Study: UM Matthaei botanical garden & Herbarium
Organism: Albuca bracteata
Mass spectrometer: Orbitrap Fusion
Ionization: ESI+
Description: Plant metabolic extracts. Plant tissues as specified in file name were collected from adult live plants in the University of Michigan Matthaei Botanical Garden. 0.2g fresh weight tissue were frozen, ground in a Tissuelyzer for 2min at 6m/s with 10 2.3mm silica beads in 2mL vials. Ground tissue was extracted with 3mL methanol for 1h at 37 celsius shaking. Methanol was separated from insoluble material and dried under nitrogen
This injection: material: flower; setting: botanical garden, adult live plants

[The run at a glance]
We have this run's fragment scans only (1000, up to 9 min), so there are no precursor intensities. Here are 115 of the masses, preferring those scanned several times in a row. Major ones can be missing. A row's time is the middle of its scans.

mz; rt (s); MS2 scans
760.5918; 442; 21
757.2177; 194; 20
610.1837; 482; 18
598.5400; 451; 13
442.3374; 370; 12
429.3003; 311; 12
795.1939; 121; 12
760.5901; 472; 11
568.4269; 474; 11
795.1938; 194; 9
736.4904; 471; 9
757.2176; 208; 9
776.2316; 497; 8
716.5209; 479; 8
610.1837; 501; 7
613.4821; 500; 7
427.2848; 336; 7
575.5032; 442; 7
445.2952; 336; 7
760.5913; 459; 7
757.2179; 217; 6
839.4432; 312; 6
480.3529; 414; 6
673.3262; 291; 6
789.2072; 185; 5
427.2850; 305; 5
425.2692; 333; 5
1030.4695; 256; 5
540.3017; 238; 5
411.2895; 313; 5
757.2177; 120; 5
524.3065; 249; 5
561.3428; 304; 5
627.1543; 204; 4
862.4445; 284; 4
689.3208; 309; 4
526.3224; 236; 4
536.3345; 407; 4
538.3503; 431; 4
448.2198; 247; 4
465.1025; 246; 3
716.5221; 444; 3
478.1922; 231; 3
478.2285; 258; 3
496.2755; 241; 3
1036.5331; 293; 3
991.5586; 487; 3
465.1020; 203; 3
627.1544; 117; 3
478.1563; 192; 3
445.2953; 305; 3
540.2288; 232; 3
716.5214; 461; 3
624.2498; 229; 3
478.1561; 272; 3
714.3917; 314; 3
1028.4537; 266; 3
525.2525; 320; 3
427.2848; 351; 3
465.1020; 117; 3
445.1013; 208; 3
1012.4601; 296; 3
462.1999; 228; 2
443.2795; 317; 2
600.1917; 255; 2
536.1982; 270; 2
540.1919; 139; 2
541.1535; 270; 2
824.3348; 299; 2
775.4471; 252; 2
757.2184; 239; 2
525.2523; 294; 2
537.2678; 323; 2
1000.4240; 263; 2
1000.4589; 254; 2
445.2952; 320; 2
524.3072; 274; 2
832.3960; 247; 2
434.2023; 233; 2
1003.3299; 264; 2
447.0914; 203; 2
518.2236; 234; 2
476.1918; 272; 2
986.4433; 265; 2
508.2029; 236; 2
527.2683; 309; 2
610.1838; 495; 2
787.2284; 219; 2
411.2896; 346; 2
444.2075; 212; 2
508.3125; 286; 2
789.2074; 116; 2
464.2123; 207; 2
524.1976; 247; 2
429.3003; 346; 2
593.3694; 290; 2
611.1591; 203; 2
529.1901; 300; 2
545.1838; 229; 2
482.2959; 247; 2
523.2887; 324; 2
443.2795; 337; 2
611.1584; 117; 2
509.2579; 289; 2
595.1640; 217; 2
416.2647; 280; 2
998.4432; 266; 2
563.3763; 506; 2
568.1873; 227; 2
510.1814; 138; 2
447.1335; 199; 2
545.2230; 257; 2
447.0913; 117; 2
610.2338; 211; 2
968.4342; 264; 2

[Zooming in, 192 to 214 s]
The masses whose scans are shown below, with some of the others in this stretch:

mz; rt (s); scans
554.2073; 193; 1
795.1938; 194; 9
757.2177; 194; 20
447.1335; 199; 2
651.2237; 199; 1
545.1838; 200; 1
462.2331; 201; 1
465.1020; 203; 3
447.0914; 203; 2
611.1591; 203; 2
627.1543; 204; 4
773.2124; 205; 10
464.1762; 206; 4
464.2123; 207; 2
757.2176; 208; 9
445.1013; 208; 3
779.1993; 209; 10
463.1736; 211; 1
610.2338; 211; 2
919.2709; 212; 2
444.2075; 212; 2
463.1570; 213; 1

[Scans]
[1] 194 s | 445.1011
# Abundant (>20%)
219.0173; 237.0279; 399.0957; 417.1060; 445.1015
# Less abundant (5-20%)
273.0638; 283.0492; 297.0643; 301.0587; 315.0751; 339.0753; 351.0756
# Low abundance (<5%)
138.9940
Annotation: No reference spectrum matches. Tentative formulas, best first: C17H22N2O10P+ 0.23; C18H22ClN2O9+ 0.22; C22H18N2NaO7+ 0.09. Losses from the precursor: CO to 417.1060, CH2O2 to 399.0957.

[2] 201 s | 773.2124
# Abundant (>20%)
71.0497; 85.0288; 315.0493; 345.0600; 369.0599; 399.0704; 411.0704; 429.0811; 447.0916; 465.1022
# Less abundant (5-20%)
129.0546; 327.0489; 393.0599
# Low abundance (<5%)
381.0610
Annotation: Level 3: related to the [M+H]+ ion of a known compound, CC1OC(OC2C(c3c(O)cc(OC4OC(CO)C(O)C(O)C4O)c4c(=O)cc(-c5ccc(O)cc5)oc34)OC(CO)C(O)C2O)C(O)C(O)C1O, with +O2 (+31.9898 Da). That gives C33H40O21 ([M+H]+). Probably two more oxygens; the site is not known. The link is tentative.
Fragment ions:
71.0497 = C4H7O+
85.0288 = C4H5O2+
315.0493 = C16H11O7+
327.0489 = C17H11O7+
345.0600 = C17H13O8+
369.0599 = C19H13O8+
381.0610 = C20H13O8+
393.0599 = C21H13O8+
399.0704 = C20H15O9+
411.0704 = C21H15O9+
429.0811 = C21H17O10+
447.0916 = C21H19O11+
465.1022 = C21H21O12+

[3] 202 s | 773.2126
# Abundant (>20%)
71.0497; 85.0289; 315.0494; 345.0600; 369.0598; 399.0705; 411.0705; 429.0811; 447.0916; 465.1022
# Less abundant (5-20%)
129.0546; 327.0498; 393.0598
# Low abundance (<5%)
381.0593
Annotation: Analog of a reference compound (CC1OC(OC2C(c3c(O)cc(OC4OC(CO)C(O)C(O)C4O)c4c(=O)cc(-c5ccc(O)cc5)oc34)OC(CO)C(O)C2O)C(O)C(O)C1O); mass difference +31.9898, +O2. Ion C33H41O21+, neutral C33H40O21. Treat the relationship as a lead only.
Fragment ions:
71.0497 = C4H7O+
85.0289 = C4H5O2+
315.0494 = C16H11O7+
327.0498 = C17H11O7+
345.0600 = C17H13O8+
369.0598 = C19H13O8+
381.0593 = C20H13O8+
393.0598 = C21H13O8+
399.0705 = C20H15O9+
411.0705 = C21H15O9+
429.0811 = C21H17O10+
447.0916 = C21H19O11+
465.1022 = C21H21O12+

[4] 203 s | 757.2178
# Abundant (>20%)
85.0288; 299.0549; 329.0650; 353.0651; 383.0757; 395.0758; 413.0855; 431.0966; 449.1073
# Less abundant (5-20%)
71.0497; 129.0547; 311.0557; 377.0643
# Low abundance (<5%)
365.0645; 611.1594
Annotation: Ion formula C33H41O20+; adduct and structure open. Likely class: Flavonoids.
Fragment ions:
71.0497 = C4H7O+
85.0288 = C4H5O2+
129.0547 = C6H9O3+
299.0549 = C16H11O6+
311.0557 = C17H11O6+
329.0650 = C17H13O7+
353.0651 = C19H13O7+
365.0645 = C20H13O7+
377.0643 = C21H13O7+
383.0757 = C20H15O8+
395.0758 = C21H15O8+
413.0855 = C21H17O9+
431.0966 = C21H19O10+
449.1073 = C21H21O11+
611.1594 = C27H31O16+

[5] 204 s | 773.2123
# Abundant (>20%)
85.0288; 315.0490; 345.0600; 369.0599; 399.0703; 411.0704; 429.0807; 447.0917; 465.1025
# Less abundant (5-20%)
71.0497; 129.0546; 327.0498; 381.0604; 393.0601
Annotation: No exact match. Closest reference: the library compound, CC1OC(OC2C(c3c(O)cc(OC4OC(CO)C(O)C(O)C4O)c4c(=O)cc(-c5ccc(O)cc5)oc34)OC(CO)C(O)C2O)C(O)C(O)C1O ([M+H]+ 741.2237), shifted by +31.9898 (+O2). Ion C33H41O21+, neutral C33H40O21. Treat the relationship as a lead only.
Fragment ions:
71.0497 = C4H7O+
85.0288 = C4H5O2+
315.0490 = C16H11O7+
327.0498 = C17H11O7+
345.0600 = C17H13O8+
369.0599 = C19H13O8+
381.0604 = C20H13O8+
393.0601 = C21H13O8+
399.0703 = C20H15O9+
411.0704 = C21H15O9+
429.0807 = C21H17O10+
447.0917 = C21H19O11+
465.1025 = C21H21O12+

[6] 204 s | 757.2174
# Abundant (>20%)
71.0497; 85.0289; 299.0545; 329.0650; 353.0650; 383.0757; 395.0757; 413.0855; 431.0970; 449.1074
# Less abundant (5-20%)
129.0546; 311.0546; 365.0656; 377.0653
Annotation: Ion formula C33H41O20+; adduct and structure open. Likely class: Flavonoids.
Fragment ions:
71.0497 = C4H7O+
85.0289 = C4H5O2+
129.0546 = C6H9O3+
299.0545 = C16H11O6+
311.0546 = C17H11O6+
329.0650 = C17H13O7+
353.0650 = C19H13O7+
365.0656 = C20H13O7+
377.0653 = C21H13O7+
383.0757 = C20H15O8+
395.0757 = C21H15O8+
413.0855 = C21H17O9+
431.0970 = C21H19O10+
449.1074 = C21H21O11+

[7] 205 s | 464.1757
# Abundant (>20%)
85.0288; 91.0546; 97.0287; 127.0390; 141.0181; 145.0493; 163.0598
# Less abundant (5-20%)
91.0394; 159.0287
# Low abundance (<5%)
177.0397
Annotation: C19H30NO12+; most likely C19H26O12 as [M+NH4]+. No structure assigned. Likely class: Organooxygen compounds.
Fragment ions:
85.0288 = C4H5O2+
91.0394 = C3H7O3+
91.0546 = C7H7+
97.0287 = C5H5O2+
127.0390 = C6H7O3+
141.0181 = C6H5O4+
145.0493 = C6H9O4+
159.0287 = C6H7O5+
163.0598 = C6H11O5+
177.0397 = C6H9O6+

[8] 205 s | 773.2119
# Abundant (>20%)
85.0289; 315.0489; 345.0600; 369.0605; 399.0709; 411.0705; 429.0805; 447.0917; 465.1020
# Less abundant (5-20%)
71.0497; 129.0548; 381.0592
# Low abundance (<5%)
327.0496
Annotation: C33H41O21+; most likely C33H40O21 as [M+H]+. No structure assigned. Likely class: Flavonoids.
Fragment ions:
71.0497 = C4H7O+
85.0289 = C4H5O2+
129.0548 = C6H9O3+
315.0489 = C16H11O7+
327.0496 = C17H11O7+
345.0600 = C17H13O8+
369.0605 = C19H13O8+
381.0592 = C20H13O8+
399.0709 = C20H15O9+
411.0705 = C21H15O9+
429.0805 = C21H17O10+
447.0917 = C21H19O11+
465.1020 = C21H21O12+

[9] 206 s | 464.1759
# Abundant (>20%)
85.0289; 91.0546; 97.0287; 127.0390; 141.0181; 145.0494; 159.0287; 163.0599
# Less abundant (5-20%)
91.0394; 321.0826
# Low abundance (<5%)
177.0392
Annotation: C19H30NO12+; most likely C19H26O12 as [M+NH4]+. No structure assigned. Likely class: Organooxygen compounds.
Fragment ions:
85.0289 = C4H5O2+
91.0394 = C3H7O3+
91.0546 = C7H7+
97.0287 = C5H5O2+
127.0390 = C6H7O3+
141.0181 = C6H5O4+
145.0494 = C6H9O4+
159.0287 = C6H7O5+
163.0599 = C6H11O5+
177.0392 = C6H9O6+
321.0826 = C12H17O10+

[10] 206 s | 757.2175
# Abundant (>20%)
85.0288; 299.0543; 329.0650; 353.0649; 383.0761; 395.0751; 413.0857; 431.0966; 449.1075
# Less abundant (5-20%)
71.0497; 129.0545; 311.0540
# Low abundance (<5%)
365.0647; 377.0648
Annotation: Ion formula C33H41O20+; adduct and structure open. Likely class: Flavonoids.
Fragment ions:
71.0497 = C4H7O+
85.0288 = C4H5O2+
129.0545 = C6H9O3+
299.0543 = C16H11O6+
311.0540 = C17H11O6+
329.0650 = C17H13O7+
353.0649 = C19H13O7+
365.0647 = C20H13O7+
377.0648 = C21H13O7+
383.0761 = C20H15O8+
395.0751 = C21H15O8+
413.0857 = C21H17O9+
431.0966 = C21H19O10+
449.1075 = C21H21O11+

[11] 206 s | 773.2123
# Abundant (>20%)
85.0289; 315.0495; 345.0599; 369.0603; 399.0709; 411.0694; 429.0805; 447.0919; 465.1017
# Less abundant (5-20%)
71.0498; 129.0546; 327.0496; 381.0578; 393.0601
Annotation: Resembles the [M+H]+ spectrum of a known compound (CC1OC(OC2C(c3c(O)cc(OC4OC(CO)C(O)C(O)C4O)c4c(=O)cc(-c5ccc(O)cc5)oc34)OC(CO)C(O)C2O)C(O)C(O)C1O, m/z 741.2237); the precursor differs by +O2. Likely C33H40O21, observed as [M+H]+. The link is tentative.
Fragment ions:
71.0498 = C4H7O+
85.0289 = C4H5O2+
315.0495 = C16H11O7+
327.0496 = C17H11O7+
345.0599 = C17H13O8+
369.0603 = C19H13O8+
393.0601 = C21H13O8+
399.0709 = C20H15O9+
411.0694 = C21H15O9+
429.0805 = C21H17O10+
447.0919 = C21H19O11+
465.1017 = C21H21O12+

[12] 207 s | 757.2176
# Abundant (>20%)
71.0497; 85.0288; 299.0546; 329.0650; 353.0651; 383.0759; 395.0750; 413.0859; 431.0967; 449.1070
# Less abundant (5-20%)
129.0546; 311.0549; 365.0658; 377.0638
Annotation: Ion formula C33H41O20+; adduct and structure open. Likely class: Flavonoids.
Fragment ions:
71.0497 = C4H7O+
85.0288 = C4H5O2+
129.0546 = C6H9O3+
299.0546 = C16H11O6+
311.0549 = C17H11O6+
329.0650 = C17H13O7+
353.0651 = C19H13O7+
365.0658 = C20H13O7+
383.0759 = C20H15O8+
395.0750 = C21H15O8+
413.0859 = C21H17O9+
431.0967 = C21H19O10+
449.1070 = C21H21O11+

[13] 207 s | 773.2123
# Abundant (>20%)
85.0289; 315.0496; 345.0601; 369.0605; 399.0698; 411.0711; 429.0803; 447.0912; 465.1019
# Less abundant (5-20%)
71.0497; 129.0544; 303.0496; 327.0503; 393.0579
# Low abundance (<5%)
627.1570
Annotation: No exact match. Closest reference: a known compound, CC1OC(OC2C(c3c(O)cc(OC4OC(CO)C(O)C(O)C4O)c4c(=O)cc(-c5ccc(O)cc5)oc34)OC(CO)C(O)C2O)C(O)C(O)C1O ([M+H]+ 741.2237), shifted by +31.9898 (+O2). Formula C33H40O21, [M+H]+. The link is tentative.
Fragment ions:
71.0497 = C4H7O+
85.0289 = C4H5O2+
303.0496 = C15H11O7+
315.0496 = C16H11O7+
327.0503 = C17H11O7+
345.0601 = C17H13O8+
369.0605 = C19H13O8+
399.0698 = C20H15O9+
411.0711 = C21H15O9+
429.0803 = C21H17O10+
447.0912 = C21H19O11+
465.1019 = C21H21O12+
627.1570 = C27H31O17+

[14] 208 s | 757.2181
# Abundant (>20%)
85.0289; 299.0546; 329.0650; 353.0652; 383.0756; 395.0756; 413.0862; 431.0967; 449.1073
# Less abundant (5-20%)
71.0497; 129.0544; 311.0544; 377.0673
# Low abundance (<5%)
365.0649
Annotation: Ion formula C33H41O20+; adduct and structure open. Likely class: Flavonoids.
Fragment ions:
71.0497 = C4H7O+
85.0289 = C4H5O2+
129.0544 = C6H9O3+
299.0546 = C16H11O6+
311.0544 = C17H11O6+
329.0650 = C17H13O7+
353.0652 = C19H13O7+
365.0649 = C20H13O7+
377.0673 = C21H13O7+
383.0756 = C20H15O8+
395.0756 = C21H15O8+
413.0862 = C21H17O9+
431.0967 = C21H19O10+
449.1073 = C21H21O11+

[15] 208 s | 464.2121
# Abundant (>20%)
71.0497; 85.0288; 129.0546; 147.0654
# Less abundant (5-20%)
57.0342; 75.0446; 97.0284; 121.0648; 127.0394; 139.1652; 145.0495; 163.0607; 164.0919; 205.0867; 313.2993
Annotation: C20H34NO11+; most likely C20H30O11 as [M+NH4]+. No structure assigned. Likely class: Organooxygen compounds.
Structure candidates for C20H30O11 [M+NH4]+, most likely first:
crosatoside B, CC1OC(OC2C(OCCc3ccc(O)cc3)OC(CO)C(O)C2O)C(O)C(O)C1O: 0.08
CC1OC(OCC2OC(Oc3ccc(CCO)cc3)C(O)C(O)C2O)C(O)C(O)C1O: 0.07
CC1OC(OCC2OC(OCCc3ccc(O)cc3)C(O)C(O)C2O)C(O)C(O)C1O: 0.05
something else: 0.80
Fragment ions:
57.0342 = C3H5O+
71.0497 = C4H7O+
75.0446 = C3H7O2+
85.0288 = C4H5O2+
97.0284 = C5H5O2+
121.0648 = C8H9O+
127.0394 = C6H7O3+
129.0546 = C6H9O3+
145.0495 = C6H9O4+
147.0654 = C6H11O4+
163.0607 = C6H11O5+
164.0919 = C6H14NO4+
205.0867 = C12H13O3+

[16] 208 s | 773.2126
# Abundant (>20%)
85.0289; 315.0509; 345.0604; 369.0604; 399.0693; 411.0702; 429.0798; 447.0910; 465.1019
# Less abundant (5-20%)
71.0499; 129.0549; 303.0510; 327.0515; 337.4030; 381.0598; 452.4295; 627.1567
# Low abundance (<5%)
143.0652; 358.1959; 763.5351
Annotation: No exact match. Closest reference: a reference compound, CC1OC(OC2C(c3c(O)cc(OC4OC(CO)C(O)C(O)C4O)c4c(=O)cc(-c5ccc(O)cc5)oc34)OC(CO)C(O)C2O)C(O)C(O)C1O ([M+H]+ 741.2237), shifted by +31.9898 (+O2). So [M+H]+ of C33H40O21. Treat the relationship as a lead only.
Fragment ions:
71.0499 = C4H7O+
85.0289 = C4H5O2+
303.0510 = C15H11O7+
315.0509 = C16H11O7+
327.0515 = C17H11O7+
345.0604 = C17H13O8+
369.0604 = C19H13O8+
381.0598 = C20H13O8+
411.0702 = C21H15O9+
429.0798 = C21H17O10+
447.0910 = C21H19O11+
465.1019 = C21H21O12+
627.1567 = C27H31O17+

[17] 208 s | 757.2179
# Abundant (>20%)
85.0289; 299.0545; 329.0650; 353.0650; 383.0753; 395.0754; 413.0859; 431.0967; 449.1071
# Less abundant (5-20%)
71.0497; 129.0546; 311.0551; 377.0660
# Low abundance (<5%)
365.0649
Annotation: Ion formula C33H41O20+; adduct and structure open. Likely class: Flavonoids.
Fragment ions:
71.0497 = C4H7O+
85.0289 = C4H5O2+
129.0546 = C6H9O3+
299.0545 = C16H11O6+
311.0551 = C17H11O6+
329.0650 = C17H13O7+
353.0650 = C19H13O7+
365.0649 = C20H13O7+
377.0660 = C21H13O7+
383.0753 = C20H15O8+
395.0754 = C21H15O8+
413.0859 = C21H17O9+
431.0967 = C21H19O10+
449.1071 = C21H21O11+

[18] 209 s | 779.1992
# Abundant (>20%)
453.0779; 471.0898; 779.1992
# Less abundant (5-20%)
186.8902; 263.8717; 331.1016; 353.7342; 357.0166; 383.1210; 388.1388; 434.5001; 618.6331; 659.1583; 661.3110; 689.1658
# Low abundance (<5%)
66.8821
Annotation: Ion formula C33H40NaO20+; adduct and structure open.
Fragment ions:
388.1388 = C17H24O10+•
453.0779 = C21H18NaO10+
471.0898 = C21H20NaO11+
779.1992 = C33H40NaO20+ (precursor)

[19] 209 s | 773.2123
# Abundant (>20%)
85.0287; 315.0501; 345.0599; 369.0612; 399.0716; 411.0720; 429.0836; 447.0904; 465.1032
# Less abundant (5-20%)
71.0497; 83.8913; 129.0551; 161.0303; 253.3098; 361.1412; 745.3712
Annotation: C33H41O21+; most likely C33H40O21 as [M+H]+. No structure assigned. Likely class: Flavonoids.
Fragment ions:
71.0497 = C4H7O+
85.0287 = C4H5O2+
129.0551 = C6H9O3+
315.0501 = C16H11O7+
345.0599 = C17H13O8+
369.0612 = C19H13O8+
399.0716 = C20H15O9+
411.0720 = C21H15O9+
429.0836 = C21H17O10+
447.0904 = C21H19O11+
465.1032 = C21H21O12+

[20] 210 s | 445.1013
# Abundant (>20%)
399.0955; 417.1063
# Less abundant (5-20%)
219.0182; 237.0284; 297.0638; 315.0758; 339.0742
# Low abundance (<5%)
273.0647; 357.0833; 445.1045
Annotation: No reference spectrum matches. Tentative formulas, best first: C18H22ClN2O9+ 0.22; C17H22N2O10P+ 0.19. Losses from the precursor: CO to 417.1063, CH2O2 to 399.0955.

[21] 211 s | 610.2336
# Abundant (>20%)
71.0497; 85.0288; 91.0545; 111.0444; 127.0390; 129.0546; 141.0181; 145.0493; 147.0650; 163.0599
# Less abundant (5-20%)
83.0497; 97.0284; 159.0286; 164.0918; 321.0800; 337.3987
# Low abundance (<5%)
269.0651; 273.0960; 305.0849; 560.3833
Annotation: C25H40NO16+; most likely C25H36O16 as [M+NH4]+. No structure assigned. Likely class: Organooxygen compounds.
Fragment ions:
71.0497 = C4H7O+
83.0497 = C5H7O+
85.0288 = C4H5O2+
91.0545 = C7H7+
97.0284 = C5H5O2+
111.0444 = C6H7O2+
127.0390 = C6H7O3+
129.0546 = C6H9O3+
141.0181 = C6H5O4+
145.0493 = C6H9O4+
147.0650 = C6H11O4+
159.0286 = C6H7O5+
163.0599 = C6H11O5+
164.0918 = C6H14NO4+
269.0651 = C12H13O7+
273.0960 = C12H17O7+

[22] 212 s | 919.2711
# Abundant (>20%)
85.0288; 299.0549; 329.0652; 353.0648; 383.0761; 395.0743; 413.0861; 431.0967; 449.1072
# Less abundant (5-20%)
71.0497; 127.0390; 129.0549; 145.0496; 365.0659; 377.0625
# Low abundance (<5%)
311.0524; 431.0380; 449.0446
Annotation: Ion formula C39H51O25+; adduct and structure open.
Fragment ions:
71.0497 = C4H7O+
85.0288 = C4H5O2+
127.0390 = C6H7O3+
129.0549 = C6H9O3+
145.0496 = C6H9O4+
299.0549 = C16H11O6+
329.0652 = C17H13O7+
353.0648 = C19H13O7+
365.0659 = C20H13O7+
383.0761 = C20H15O8+
413.0861 = C21H17O9+
431.0967 = C21H19O10+
449.1072 = C21H21O11+

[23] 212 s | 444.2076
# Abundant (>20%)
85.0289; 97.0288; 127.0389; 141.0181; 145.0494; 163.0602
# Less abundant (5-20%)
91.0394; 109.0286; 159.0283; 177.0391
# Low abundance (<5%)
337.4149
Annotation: C17H34NO12+; most likely C17H30O12 as [M+NH4]+. No structure assigned. Likely class: Fatty Acyls.
Fragment ions:
85.0289 = C4H5O2+
91.0394 = C3H7O3+
97.0288 = C5H5O2+
109.0286 = C6H5O2+
127.0389 = C6H7O3+
141.0181 = C6H5O4+
145.0494 = C6H9O4+
159.0283 = C6H7O5+
163.0602 = C6H11O5+
177.0391 = C6H9O6+

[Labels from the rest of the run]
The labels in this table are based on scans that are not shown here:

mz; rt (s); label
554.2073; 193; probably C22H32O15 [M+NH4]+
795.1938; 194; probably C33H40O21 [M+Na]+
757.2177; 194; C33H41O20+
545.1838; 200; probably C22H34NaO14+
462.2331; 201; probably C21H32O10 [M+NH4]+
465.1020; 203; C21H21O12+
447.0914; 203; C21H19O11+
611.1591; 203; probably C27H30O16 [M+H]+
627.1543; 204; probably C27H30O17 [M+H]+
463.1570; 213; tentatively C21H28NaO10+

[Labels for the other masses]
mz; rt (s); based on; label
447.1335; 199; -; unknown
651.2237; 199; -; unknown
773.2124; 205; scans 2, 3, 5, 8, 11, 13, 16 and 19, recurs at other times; probably C33H40O21 [M+H]+ (perhaps background, or a peak's tail)
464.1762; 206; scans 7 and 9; probably C19H26O12 [M+NH4]+
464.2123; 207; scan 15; probably C20H30O11 [M+NH4]+
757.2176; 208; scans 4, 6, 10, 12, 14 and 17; C33H41O20+
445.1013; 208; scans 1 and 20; unknown
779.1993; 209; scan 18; C33H40NaO20+
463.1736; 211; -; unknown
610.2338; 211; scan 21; probably C25H36O16 [M+NH4]+
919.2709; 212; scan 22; C39H51O25+
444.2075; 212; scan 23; probably C17H30O12 [M+NH4]+